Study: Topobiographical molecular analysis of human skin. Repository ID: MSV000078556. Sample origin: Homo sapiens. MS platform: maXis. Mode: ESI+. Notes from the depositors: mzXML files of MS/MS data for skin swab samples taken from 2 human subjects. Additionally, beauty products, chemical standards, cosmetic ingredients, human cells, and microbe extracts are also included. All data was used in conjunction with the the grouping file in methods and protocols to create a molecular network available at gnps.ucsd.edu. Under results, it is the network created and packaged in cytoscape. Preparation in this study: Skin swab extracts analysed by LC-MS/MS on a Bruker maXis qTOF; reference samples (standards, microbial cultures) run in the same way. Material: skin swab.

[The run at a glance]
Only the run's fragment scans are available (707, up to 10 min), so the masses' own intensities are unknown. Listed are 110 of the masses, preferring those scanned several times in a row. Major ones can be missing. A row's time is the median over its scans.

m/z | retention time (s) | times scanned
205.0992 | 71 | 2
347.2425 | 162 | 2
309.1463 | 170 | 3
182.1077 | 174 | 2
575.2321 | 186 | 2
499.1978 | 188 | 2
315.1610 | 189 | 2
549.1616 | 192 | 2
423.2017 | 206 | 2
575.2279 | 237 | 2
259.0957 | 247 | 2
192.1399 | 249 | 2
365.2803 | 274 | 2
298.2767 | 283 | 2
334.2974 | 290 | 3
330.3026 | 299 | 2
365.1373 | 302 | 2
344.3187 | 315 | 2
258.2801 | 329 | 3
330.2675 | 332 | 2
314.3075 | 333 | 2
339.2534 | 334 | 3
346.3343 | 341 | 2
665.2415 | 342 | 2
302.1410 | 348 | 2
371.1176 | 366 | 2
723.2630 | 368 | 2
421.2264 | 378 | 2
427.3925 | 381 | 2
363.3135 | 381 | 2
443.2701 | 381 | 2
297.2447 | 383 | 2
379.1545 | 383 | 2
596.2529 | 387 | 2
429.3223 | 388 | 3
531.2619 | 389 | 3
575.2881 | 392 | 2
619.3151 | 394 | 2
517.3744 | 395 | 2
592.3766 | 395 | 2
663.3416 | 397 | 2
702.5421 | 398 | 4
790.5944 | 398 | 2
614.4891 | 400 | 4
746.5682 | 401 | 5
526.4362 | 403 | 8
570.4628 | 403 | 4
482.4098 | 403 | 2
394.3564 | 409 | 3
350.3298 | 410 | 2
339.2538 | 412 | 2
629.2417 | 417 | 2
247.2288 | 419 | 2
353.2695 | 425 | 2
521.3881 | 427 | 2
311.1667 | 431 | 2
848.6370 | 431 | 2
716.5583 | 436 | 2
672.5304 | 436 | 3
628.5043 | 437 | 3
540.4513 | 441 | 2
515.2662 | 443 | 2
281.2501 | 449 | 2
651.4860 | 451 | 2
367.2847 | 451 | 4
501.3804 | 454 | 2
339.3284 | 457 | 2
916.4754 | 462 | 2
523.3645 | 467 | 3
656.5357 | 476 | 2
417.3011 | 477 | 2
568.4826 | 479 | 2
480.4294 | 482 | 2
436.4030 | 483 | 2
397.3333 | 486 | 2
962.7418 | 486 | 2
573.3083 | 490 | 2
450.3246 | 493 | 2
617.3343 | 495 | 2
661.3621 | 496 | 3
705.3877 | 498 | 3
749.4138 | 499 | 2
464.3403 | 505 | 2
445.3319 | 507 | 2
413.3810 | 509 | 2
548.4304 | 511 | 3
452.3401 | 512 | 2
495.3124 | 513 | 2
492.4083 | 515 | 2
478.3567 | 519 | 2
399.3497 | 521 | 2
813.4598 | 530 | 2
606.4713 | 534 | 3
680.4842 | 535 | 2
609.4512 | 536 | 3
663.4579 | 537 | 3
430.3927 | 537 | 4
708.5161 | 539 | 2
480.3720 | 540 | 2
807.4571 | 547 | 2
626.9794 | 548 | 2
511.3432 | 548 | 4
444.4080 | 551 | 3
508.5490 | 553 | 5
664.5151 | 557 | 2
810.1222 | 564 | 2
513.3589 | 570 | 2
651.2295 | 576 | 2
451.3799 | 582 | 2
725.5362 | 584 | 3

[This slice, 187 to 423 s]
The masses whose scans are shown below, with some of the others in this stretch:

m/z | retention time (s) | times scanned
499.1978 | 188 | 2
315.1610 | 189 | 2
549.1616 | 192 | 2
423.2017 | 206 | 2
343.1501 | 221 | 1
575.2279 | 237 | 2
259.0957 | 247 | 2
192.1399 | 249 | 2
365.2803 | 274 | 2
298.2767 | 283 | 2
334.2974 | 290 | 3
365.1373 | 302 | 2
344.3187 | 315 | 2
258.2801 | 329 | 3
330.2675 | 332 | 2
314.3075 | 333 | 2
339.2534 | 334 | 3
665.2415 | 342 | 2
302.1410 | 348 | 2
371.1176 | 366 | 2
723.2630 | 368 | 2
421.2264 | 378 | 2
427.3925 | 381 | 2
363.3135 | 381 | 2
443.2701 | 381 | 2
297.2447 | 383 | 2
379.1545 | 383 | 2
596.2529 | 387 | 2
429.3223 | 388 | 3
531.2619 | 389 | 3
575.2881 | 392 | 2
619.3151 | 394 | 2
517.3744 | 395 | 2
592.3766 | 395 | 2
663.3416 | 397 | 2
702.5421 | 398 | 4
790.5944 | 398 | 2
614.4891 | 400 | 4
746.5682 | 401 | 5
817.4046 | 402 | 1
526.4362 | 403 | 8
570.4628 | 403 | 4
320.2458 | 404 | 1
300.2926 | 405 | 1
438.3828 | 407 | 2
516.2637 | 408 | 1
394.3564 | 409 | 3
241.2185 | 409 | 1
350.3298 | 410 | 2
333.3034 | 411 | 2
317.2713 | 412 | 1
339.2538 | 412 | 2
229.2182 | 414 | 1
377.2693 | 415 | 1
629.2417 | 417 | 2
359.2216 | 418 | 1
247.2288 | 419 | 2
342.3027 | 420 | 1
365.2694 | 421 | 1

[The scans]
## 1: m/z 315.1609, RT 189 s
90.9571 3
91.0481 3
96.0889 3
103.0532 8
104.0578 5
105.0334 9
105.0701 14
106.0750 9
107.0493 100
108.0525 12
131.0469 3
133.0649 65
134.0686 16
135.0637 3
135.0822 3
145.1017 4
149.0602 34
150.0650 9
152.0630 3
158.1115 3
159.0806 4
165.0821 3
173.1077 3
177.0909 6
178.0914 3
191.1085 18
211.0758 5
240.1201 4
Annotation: Ion formula C19H23O4+; adduct and structure open. Confidence 1.00. Class: Diarylheptanoids. Possibly formed in the source.
Fragment ions: m/z 103.0532 C8H7+ | m/z 105.0334 C7H5O+ | m/z 105.0701 C8H9+ | m/z 107.0493 C7H7O+ | m/z 133.0649 C9H9O+ | m/z 149.0602 C9H9O2+ | m/z 177.0909 C11H13O2+ | m/z 211.0758 C14H11O2+

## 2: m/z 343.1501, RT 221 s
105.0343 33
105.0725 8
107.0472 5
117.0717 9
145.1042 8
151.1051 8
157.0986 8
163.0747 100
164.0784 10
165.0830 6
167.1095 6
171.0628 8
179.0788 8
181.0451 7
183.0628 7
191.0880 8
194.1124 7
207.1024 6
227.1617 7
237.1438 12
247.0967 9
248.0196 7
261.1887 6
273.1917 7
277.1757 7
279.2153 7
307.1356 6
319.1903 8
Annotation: [M+H]+ of C20H22O5; a weak lead is Di(propylene glycol) dibenzoate, CC(COCC(C)OC(=O)c1ccccc1)OC(=O)c1ccccc1 or something close to it. This scan alone may not settle the call. Confidence 0.67.
Fragment ions: m/z 105.0343 C7H5O+ | m/z 107.0472 C7H7O+ | m/z 157.0986 C12H13+ | m/z 163.0747 C10H11O2+ | m/z 171.0628 C8H11O4+ | m/z 183.0628 C9H11O4+ | m/z 191.0880 C8H15O5+ | m/z 207.1024 C12H15O3+ | m/z 247.0967 C14H15O4+ (C6H8O lost)
Possible structures for C20H22O5 [M+H]+ (probability): Di(propylene glycol) dibenzoate, CC(COCC(C)OC(=O)c1ccccc1)OC(=O)c1ccccc1: 35% | 3-(3-benzoyloxypropoxy)propyl benzoate, O=C(OCCCOCCCOC(=O)c1ccccc1)c1ccccc1: 5% | 2-(2-benzoyloxypropoxy)propyl benzoate, CC(COC(=O)c1ccccc1)OCC(C)OC(=O)c1ccccc1: 5% | 3-(2-benzoyloxypropoxy)propyl benzoate, CC(COCCCOC(=O)c1ccccc1)OC(=O)c1ccccc1: 3% | none of these: 52%

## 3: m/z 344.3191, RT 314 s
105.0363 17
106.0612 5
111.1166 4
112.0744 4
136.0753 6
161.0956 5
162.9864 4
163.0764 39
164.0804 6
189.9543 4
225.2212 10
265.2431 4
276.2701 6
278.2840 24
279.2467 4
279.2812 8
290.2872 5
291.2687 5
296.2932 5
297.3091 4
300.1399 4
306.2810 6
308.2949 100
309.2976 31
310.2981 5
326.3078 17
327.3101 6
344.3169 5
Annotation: C20H42NO3+; most likely C20H41NO3 as [M+H]+. No structure assigned. Confidence 0.94.
Fragment ions: m/z 112.0744 C6H10NO+ | m/z 225.2212 C15H29O+ | m/z 276.2701 C19H34N+ | m/z 278.2840 C19H36N+ | m/z 291.2687 C20H35O+ (2 H2O + NH3 lost) | m/z 296.2932 C19H38NO+ (CH4O2 lost) | m/z 308.2949 C20H38NO+ (2 H2O lost) | m/z 344.3169 precursor

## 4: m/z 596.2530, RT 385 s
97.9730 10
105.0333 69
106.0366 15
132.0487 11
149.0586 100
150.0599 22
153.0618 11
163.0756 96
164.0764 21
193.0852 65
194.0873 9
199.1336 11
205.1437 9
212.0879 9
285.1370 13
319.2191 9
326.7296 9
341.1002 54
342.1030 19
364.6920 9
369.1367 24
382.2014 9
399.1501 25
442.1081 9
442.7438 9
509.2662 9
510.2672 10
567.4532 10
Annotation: Ion formula C32H38NO10+; adduct and structure open. Confidence 0.93.
Fragment ions: m/z 105.0333 C7H5O+ | m/z 149.0586 C9H9O2+ | m/z 163.0756 C10H11O2+ | m/z 193.0852 C11H13O3+ | m/z 199.1336 C11H19O3+ | m/z 205.1437 C10H21O4+ | m/z 341.1002 C19H17O6+ | m/z 442.1081 C22H20NO9+

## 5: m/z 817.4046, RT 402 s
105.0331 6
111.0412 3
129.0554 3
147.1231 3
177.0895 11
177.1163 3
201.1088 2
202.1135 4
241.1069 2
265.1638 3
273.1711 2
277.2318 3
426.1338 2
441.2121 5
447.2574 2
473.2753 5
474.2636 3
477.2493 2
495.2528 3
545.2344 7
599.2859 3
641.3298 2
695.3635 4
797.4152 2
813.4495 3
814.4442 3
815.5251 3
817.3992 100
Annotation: Ion formula probably C41H62NaO15+. Another ion of the same compound would help confirm this. Confidence 0.70.
Fragment ions: m/z 105.0331 C7H5O+ | m/z 111.0412 C4H8NaO2+ | m/z 129.0554 C6H9O3+ | m/z 241.1069 C12H17O5+ | m/z 265.1638 C12H25O6+ | m/z 273.1711 C14H25O5+ | m/z 473.2753 C24H41O9+ | m/z 817.3992 precursor

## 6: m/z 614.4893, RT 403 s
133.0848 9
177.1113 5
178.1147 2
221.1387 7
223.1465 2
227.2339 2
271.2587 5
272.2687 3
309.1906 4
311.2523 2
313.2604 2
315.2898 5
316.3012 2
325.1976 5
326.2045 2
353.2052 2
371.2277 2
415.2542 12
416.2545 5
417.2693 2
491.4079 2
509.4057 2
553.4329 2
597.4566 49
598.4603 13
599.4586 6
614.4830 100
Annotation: C31H68NO10+; most likely C31H64O10 as [M+NH4]+. No structure assigned. Confidence 0.93.
Fragment ions: m/z 133.0848 C6H13O3+ | m/z 177.1113 C8H17O4+ | m/z 221.1387 C10H21O5+ | m/z 227.2339 C15H31O+ | m/z 271.2587 C17H35O2+ | m/z 309.1906 C14H29O7+ | m/z 315.2898 C19H39O3+ | m/z 316.3012 C22H38N+ | m/z 325.1976 C18H29O5+ | m/z 415.2542 C18H39O10+ | m/z 597.4566 C31H65O10+ (NH3 lost) | m/z 614.4830 precursor

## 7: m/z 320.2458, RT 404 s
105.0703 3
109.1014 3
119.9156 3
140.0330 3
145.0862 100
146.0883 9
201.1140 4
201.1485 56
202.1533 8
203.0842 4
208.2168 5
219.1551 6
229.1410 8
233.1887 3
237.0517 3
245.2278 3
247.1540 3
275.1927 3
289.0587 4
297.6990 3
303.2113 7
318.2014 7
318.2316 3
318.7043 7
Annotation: C16H34NO5+; most likely C16H30O5 as [M+NH4]+. No structure assigned. This scan alone may not settle the call. Confidence 0.78.
Fragment ions: m/z 145.0862 C7H13O3+ | m/z 201.1485 C11H21O3+ | m/z 303.2113 C16H31O5+ (NH3 lost)
Possible structures for C16H30O5 [M+NH4]+ (probability): dibutyl 2-butoxybutanedioate, CCCCOC(=O)CC(OCCCC)C(=O)OCCCC: 33% | dibutyl 2-butyl-2-hydroxybutanedioate, CCCCOC(=O)CC(O)(CCCC)C(=O)OCCCC: 5% | bis(2-methylpropyl) 2-(2-methylpropoxy)butanedioate, CC(C)COC(=O)CC(OCC(C)C)C(=O)OCC(C)C: 3% | none of these: 59%

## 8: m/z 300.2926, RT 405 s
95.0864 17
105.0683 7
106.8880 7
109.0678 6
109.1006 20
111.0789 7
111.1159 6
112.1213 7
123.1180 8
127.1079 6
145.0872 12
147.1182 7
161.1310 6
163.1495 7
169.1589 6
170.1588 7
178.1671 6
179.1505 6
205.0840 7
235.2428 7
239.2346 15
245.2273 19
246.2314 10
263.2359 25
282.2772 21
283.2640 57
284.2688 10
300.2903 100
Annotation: Ion formula probably C18H38NO2+. Confidence 0.84.
Fragment ions: m/z 95.0864 C7H11+ | m/z 105.0683 C8H9+ | m/z 109.1006 C8H13+ | m/z 111.0789 C7H11O+ | m/z 111.1159 C8H15+ | m/z 123.1180 C9H15+ | m/z 161.1310 C12H17+ | m/z 169.1589 C11H21O+ | m/z 235.2428 C17H31+ | m/z 239.2346 C16H31O+ (C2H7NO lost) | m/z 282.2772 C18H36NO+ (H2O lost) | m/z 283.2640 C18H35O2+ (NH3 lost) | m/z 300.2903 precursor

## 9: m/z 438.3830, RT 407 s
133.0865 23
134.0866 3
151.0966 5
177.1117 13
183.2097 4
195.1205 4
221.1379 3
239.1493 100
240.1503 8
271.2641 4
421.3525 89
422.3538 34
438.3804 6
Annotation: C23H52NO6+; most likely C23H48O6 as [M+NH4]+. No structure assigned. Confidence 0.94. Class: Organooxygen compounds.
Fragment ions: m/z 151.0966 C6H15O4+ | m/z 183.2097 C13H27+ | m/z 239.1493 C10H23O6+ | m/z 421.3525 C23H49O6+ (NH3 lost) | m/z 438.3804 precursor
Possible structures for C23H48O6 [M+NH4]+ (probability): 2-[2-[2-[2-(2-tridecoxyethoxy)ethoxy]ethoxy]ethoxy]ethanol, CCCCCCCCCCCCCOCCOCCOCCOCCOCCO: 37% | CCCCCCCCCCC(C)COCCOCCOCCOCCOCCO (in silico): 3% | none of these: 60%

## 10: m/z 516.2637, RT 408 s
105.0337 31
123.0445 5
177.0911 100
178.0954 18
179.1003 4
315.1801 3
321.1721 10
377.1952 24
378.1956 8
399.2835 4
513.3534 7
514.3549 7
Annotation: C28H38NO8+; most likely C28H34O8 as [M+NH4]+. No structure assigned. Confidence 0.87.
Fragment ions: m/z 105.0337 C7H5O+ | m/z 123.0445 C7H7O2+ | m/z 177.0911 C11H13O2+ | m/z 377.1952 C21H29O6+

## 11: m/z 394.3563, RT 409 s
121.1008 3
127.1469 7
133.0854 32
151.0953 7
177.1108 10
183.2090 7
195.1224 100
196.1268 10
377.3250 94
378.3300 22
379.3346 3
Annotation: C21H48NO5+; most likely C21H44O5 as [M+NH4]+. No structure assigned. Confidence 0.78.
Fragment ions: m/z 127.1469 C9H19+ | m/z 151.0953 C6H15O4+ | m/z 183.2090 C13H27+ | m/z 195.1224 C8H19O5+ | m/z 377.3250 C21H45O5+ (NH3 lost)
Possible structures for C21H44O5 [M+NH4]+ (probability): 2-[2-[2-(2-tridecoxyethoxy)ethoxy]ethoxy]ethanol, CCCCCCCCCCCCCOCCOCCOCCOCCO: 10% | none of these: 90%

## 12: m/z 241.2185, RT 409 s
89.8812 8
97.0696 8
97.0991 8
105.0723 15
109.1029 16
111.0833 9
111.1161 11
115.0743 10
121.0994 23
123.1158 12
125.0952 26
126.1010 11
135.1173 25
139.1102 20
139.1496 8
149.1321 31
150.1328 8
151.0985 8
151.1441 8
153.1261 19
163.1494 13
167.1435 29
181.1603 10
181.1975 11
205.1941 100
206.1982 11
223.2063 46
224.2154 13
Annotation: C15H29O2+; most likely C15H28O2 as [M+H]+. No structure assigned. Confidence 0.87.
Fragment ions: m/z 97.0991 C7H13+ | m/z 111.1161 C8H15+ | m/z 115.0743 C6H11O2+ | m/z 121.0994 C9H13+ | m/z 123.1158 C9H15+ | m/z 125.0952 C8H13O+ | m/z 139.1102 C9H15O+ | m/z 153.1261 C10H17O+ (C5H12O lost) | m/z 167.1435 C11H19O+ (C4H10O lost) | m/z 205.1941 C15H25+ (2 H2O lost) | m/z 223.2063 C15H27O+ (H2O lost)

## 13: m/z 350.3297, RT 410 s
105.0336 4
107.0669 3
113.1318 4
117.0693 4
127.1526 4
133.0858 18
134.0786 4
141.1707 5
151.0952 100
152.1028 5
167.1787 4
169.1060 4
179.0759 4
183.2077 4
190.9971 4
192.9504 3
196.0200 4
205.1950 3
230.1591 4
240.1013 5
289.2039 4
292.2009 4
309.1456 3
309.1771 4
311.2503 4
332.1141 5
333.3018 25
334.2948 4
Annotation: [M+NH4]+ of C19H40O4; a weak lead is 2-[2-(2-tridecoxyethoxy)ethoxy]ethanol, CCCCCCCCCCCCCOCCOCCOCCO or something close to it. Confidence 0.50.
Fragment ions: m/z 151.0952 C6H15O4+ | m/z 183.2077 C13H27+ | m/z 333.3018 C19H41O4+ (NH3 lost)
Possible structures for C19H40O4 [M+NH4]+ (probability): 2-[2-(2-tridecoxyethoxy)ethoxy]ethanol, CCCCCCCCCCCCCOCCOCCOCCO: 22% | none of these: 78%

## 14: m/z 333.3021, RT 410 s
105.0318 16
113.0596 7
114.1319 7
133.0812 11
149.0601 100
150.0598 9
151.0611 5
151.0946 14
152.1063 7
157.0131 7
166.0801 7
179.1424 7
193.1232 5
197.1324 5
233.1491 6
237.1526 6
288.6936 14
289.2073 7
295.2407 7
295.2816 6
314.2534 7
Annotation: Appears at about the same time as scan 13, and the two masses fit one molecule, C19H40O4, as [M+NH4]+ there and [M+H]+ here. So this ion is probably C19H41O4+.

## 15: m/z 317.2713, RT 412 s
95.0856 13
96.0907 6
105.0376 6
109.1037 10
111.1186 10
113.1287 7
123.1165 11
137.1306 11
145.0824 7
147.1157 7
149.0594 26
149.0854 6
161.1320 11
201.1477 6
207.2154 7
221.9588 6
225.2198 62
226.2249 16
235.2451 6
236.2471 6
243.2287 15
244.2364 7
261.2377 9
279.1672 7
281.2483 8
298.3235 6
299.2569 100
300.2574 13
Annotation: Probably MG 15:0, C18H36O4, as [M+H]+. Confidence 0.75.
Fragment ions: m/z 95.0856 C7H11+ | m/z 123.1165 C9H15+ | m/z 137.1306 C10H17+ | m/z 147.1157 C11H15+ | m/z 161.1320 C12H17+ | m/z 201.1477 C11H21O3+ | m/z 225.2198 C15H29O+ (C3H8O3 lost) | m/z 243.2287 C15H31O2+ (C3H6O2 lost) | m/z 281.2483 C18H33O2+ (2 H2O lost) | m/z 299.2569 C18H35O3+ (H2O lost)

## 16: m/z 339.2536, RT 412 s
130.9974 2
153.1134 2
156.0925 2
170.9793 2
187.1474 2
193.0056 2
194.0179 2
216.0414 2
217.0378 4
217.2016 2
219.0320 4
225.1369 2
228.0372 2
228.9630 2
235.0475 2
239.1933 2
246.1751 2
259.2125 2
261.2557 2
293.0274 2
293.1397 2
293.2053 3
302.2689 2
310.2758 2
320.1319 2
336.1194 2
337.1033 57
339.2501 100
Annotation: Appears at about the same time as scan 15, and together they fit one molecule, C18H36O4, as [M+H]+ there and [M+Na]+ here. So this ion is probably C18H36NaO4+.

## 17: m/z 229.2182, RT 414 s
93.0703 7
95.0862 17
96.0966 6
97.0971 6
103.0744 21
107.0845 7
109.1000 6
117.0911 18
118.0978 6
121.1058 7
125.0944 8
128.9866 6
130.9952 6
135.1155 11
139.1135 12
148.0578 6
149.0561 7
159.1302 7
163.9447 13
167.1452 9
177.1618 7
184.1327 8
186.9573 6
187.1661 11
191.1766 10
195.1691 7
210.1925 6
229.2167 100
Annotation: Ion formula probably C14H29O2+.

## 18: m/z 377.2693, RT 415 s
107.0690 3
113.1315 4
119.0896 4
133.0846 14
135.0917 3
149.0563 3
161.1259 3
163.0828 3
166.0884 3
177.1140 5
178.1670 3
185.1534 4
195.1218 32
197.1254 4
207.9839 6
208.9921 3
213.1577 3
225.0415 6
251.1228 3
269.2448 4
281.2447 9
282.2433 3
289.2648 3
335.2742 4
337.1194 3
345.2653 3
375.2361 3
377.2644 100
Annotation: Ion formula probably C21H38NaO4+. Another ion of the same compound would help confirm this.

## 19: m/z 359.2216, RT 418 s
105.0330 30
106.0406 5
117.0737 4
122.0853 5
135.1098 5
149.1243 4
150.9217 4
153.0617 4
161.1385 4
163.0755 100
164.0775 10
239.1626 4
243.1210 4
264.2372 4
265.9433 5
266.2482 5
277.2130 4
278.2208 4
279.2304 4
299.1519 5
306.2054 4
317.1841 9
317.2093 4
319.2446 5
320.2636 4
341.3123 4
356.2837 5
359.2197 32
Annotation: Ion formula probably C20H32NaO4+. Another ion of the same compound would help confirm this. Confidence 0.67.
Fragment ions: m/z 105.0330 C7H5O+ | m/z 163.0755 C10H11O2+ | m/z 359.2197 precursor

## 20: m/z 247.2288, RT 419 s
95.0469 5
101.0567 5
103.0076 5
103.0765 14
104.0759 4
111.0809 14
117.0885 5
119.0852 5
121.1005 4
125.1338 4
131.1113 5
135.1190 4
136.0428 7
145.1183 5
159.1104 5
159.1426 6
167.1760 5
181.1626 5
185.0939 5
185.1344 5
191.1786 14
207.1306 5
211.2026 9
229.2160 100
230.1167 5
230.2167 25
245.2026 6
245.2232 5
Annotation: Ion formula probably C14H31O3+. This scan alone may not settle the call. Confidence 0.68.
Fragment ions: m/z 103.0765 C5H11O2+ | m/z 111.0809 C7H11O+ | m/z 117.0885 C6H13O2+ | m/z 121.1005 C9H13+ | m/z 211.2026 C14H27O+ (2 H2O lost) | m/z 229.2160 C14H29O2+ (H2O lost)

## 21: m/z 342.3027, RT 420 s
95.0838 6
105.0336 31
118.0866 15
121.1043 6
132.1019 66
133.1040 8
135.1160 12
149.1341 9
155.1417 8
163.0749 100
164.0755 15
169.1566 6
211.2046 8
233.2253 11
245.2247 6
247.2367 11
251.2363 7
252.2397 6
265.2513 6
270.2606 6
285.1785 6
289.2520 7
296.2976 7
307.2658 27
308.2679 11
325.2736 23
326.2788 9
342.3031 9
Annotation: Ion formula probably C20H40NO3+. Confidence 0.55.
Fragment ions: m/z 95.0838 C7H11+ | m/z 105.0336 C7H5O+ | m/z 118.0866 C5H12NO2+ | m/z 132.1019 C6H14NO2+ | m/z 135.1160 C10H15+ | m/z 155.1417 C10H19O+ | m/z 169.1566 C11H21O+ | m/z 211.2046 C14H27O+ | m/z 233.2253 C17H29+ | m/z 245.2247 C18H29+ | m/z 251.2363 C17H31O+ (C3H9NO2 lost) | m/z 265.2513 C18H33O+ (C2H7NO2 lost) | m/z 289.2520 C20H33O+ (2 H2O + NH3 lost) | m/z 325.2736 C20H37O3+ (NH3 lost)

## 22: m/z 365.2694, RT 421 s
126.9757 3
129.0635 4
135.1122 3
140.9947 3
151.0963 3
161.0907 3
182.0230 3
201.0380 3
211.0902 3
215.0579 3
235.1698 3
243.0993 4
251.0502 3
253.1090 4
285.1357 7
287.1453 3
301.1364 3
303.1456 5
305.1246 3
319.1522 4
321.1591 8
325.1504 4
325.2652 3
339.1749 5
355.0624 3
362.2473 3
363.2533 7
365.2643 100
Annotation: Ion formula probably C20H38NaO4+. Another ion of the same compound would help confirm this.

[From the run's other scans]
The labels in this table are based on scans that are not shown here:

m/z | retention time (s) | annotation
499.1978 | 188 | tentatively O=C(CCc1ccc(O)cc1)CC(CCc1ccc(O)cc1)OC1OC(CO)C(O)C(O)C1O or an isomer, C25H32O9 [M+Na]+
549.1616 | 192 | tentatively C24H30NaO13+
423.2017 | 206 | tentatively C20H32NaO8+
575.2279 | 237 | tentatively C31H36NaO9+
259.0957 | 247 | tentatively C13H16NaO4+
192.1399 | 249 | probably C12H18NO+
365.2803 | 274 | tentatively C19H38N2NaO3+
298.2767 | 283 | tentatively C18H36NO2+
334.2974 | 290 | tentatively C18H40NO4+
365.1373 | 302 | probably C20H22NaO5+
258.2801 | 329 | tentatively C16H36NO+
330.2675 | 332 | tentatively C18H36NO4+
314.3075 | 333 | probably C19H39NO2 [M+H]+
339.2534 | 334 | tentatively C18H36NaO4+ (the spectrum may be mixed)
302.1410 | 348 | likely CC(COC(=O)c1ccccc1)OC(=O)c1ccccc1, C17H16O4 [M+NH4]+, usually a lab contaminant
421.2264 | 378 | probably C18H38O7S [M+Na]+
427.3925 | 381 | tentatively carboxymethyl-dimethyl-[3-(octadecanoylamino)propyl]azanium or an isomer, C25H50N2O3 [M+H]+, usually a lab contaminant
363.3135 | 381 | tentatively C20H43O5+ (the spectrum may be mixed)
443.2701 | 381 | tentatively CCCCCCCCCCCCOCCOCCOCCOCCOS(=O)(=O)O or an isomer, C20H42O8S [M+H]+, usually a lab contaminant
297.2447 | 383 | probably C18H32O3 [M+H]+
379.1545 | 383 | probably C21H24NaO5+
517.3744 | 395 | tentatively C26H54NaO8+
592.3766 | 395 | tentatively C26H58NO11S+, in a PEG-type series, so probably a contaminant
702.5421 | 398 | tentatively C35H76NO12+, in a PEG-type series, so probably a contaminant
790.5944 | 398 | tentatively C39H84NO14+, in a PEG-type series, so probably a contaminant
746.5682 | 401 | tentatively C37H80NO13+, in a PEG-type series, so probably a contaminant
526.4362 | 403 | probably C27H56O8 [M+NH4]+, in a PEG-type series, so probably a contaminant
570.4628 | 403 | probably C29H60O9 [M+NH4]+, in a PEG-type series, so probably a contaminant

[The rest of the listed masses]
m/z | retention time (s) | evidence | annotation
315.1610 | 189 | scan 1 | C19H23O4+
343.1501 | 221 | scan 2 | tentatively Di(propylene glycol) dibenzoate or an isomer, C20H22O5 [M+H]+, usually a lab contaminant
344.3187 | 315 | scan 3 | probably C20H41NO3 [M+H]+
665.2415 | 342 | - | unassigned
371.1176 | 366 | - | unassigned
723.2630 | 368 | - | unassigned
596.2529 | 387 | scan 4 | C32H38NO10+
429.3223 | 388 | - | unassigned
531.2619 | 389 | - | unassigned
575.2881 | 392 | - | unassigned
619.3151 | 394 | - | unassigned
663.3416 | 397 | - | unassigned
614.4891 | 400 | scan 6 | probably C31H64O10 [M+NH4]+, in a PEG-type series, so probably a contaminant
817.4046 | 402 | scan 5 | tentatively C41H62NaO15+
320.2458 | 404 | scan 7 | probably C16H30O5 [M+NH4]+
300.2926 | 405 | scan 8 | tentatively C18H38NO2+
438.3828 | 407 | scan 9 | probably C23H48O6 [M+NH4]+, in a PEG-type series, so probably a contaminant
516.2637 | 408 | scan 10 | probably C28H34O8 [M+NH4]+
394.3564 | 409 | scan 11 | probably C21H44O5 [M+NH4]+, in a PEG-type series, so probably a contaminant
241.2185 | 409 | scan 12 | probably C15H28O2 [M+H]+
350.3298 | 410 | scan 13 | tentatively 2-[2-(2-tridecoxyethoxy)ethoxy]ethanol or an isomer, C19H40O4 [M+NH4]+, usually a lab contaminant
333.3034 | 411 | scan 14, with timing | probably [M+H]+ of the molecule that gives 350.3298 (tentatively 2-[2-(2-tridecoxyethoxy)ethoxy]ethanol or an isomer), usually a lab contaminant
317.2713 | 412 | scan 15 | likely MG 15:0, C18H36O4 [M+H]+
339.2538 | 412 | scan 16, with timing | probably [M+Na]+ of the molecule that gives 317.2713 (likely MG 15:0)
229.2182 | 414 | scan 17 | tentatively C14H29O2+
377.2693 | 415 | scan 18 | tentatively C21H38NaO4+
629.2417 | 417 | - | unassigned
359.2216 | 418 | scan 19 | tentatively C20H32NaO4+
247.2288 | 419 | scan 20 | tentatively C14H31O3+
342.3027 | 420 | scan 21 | tentatively C20H40NO3+
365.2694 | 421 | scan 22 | tentatively C20H38NaO4+

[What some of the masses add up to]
- At 410 s, 2 masses probably come from one molecule, tentatively 2-[2-(2-tridecoxyethoxy)ethoxy]ethanol or an isomer (C19H40O4), usually a lab contaminant: 350.3298 [M+NH4]+ and 333.3034 [M+H]+.
- At 412 s, 2 masses probably come from one molecule, likely MG 15:0 (C18H36O4): 317.2713 [M+H]+ and 339.2538 [M+Na]+.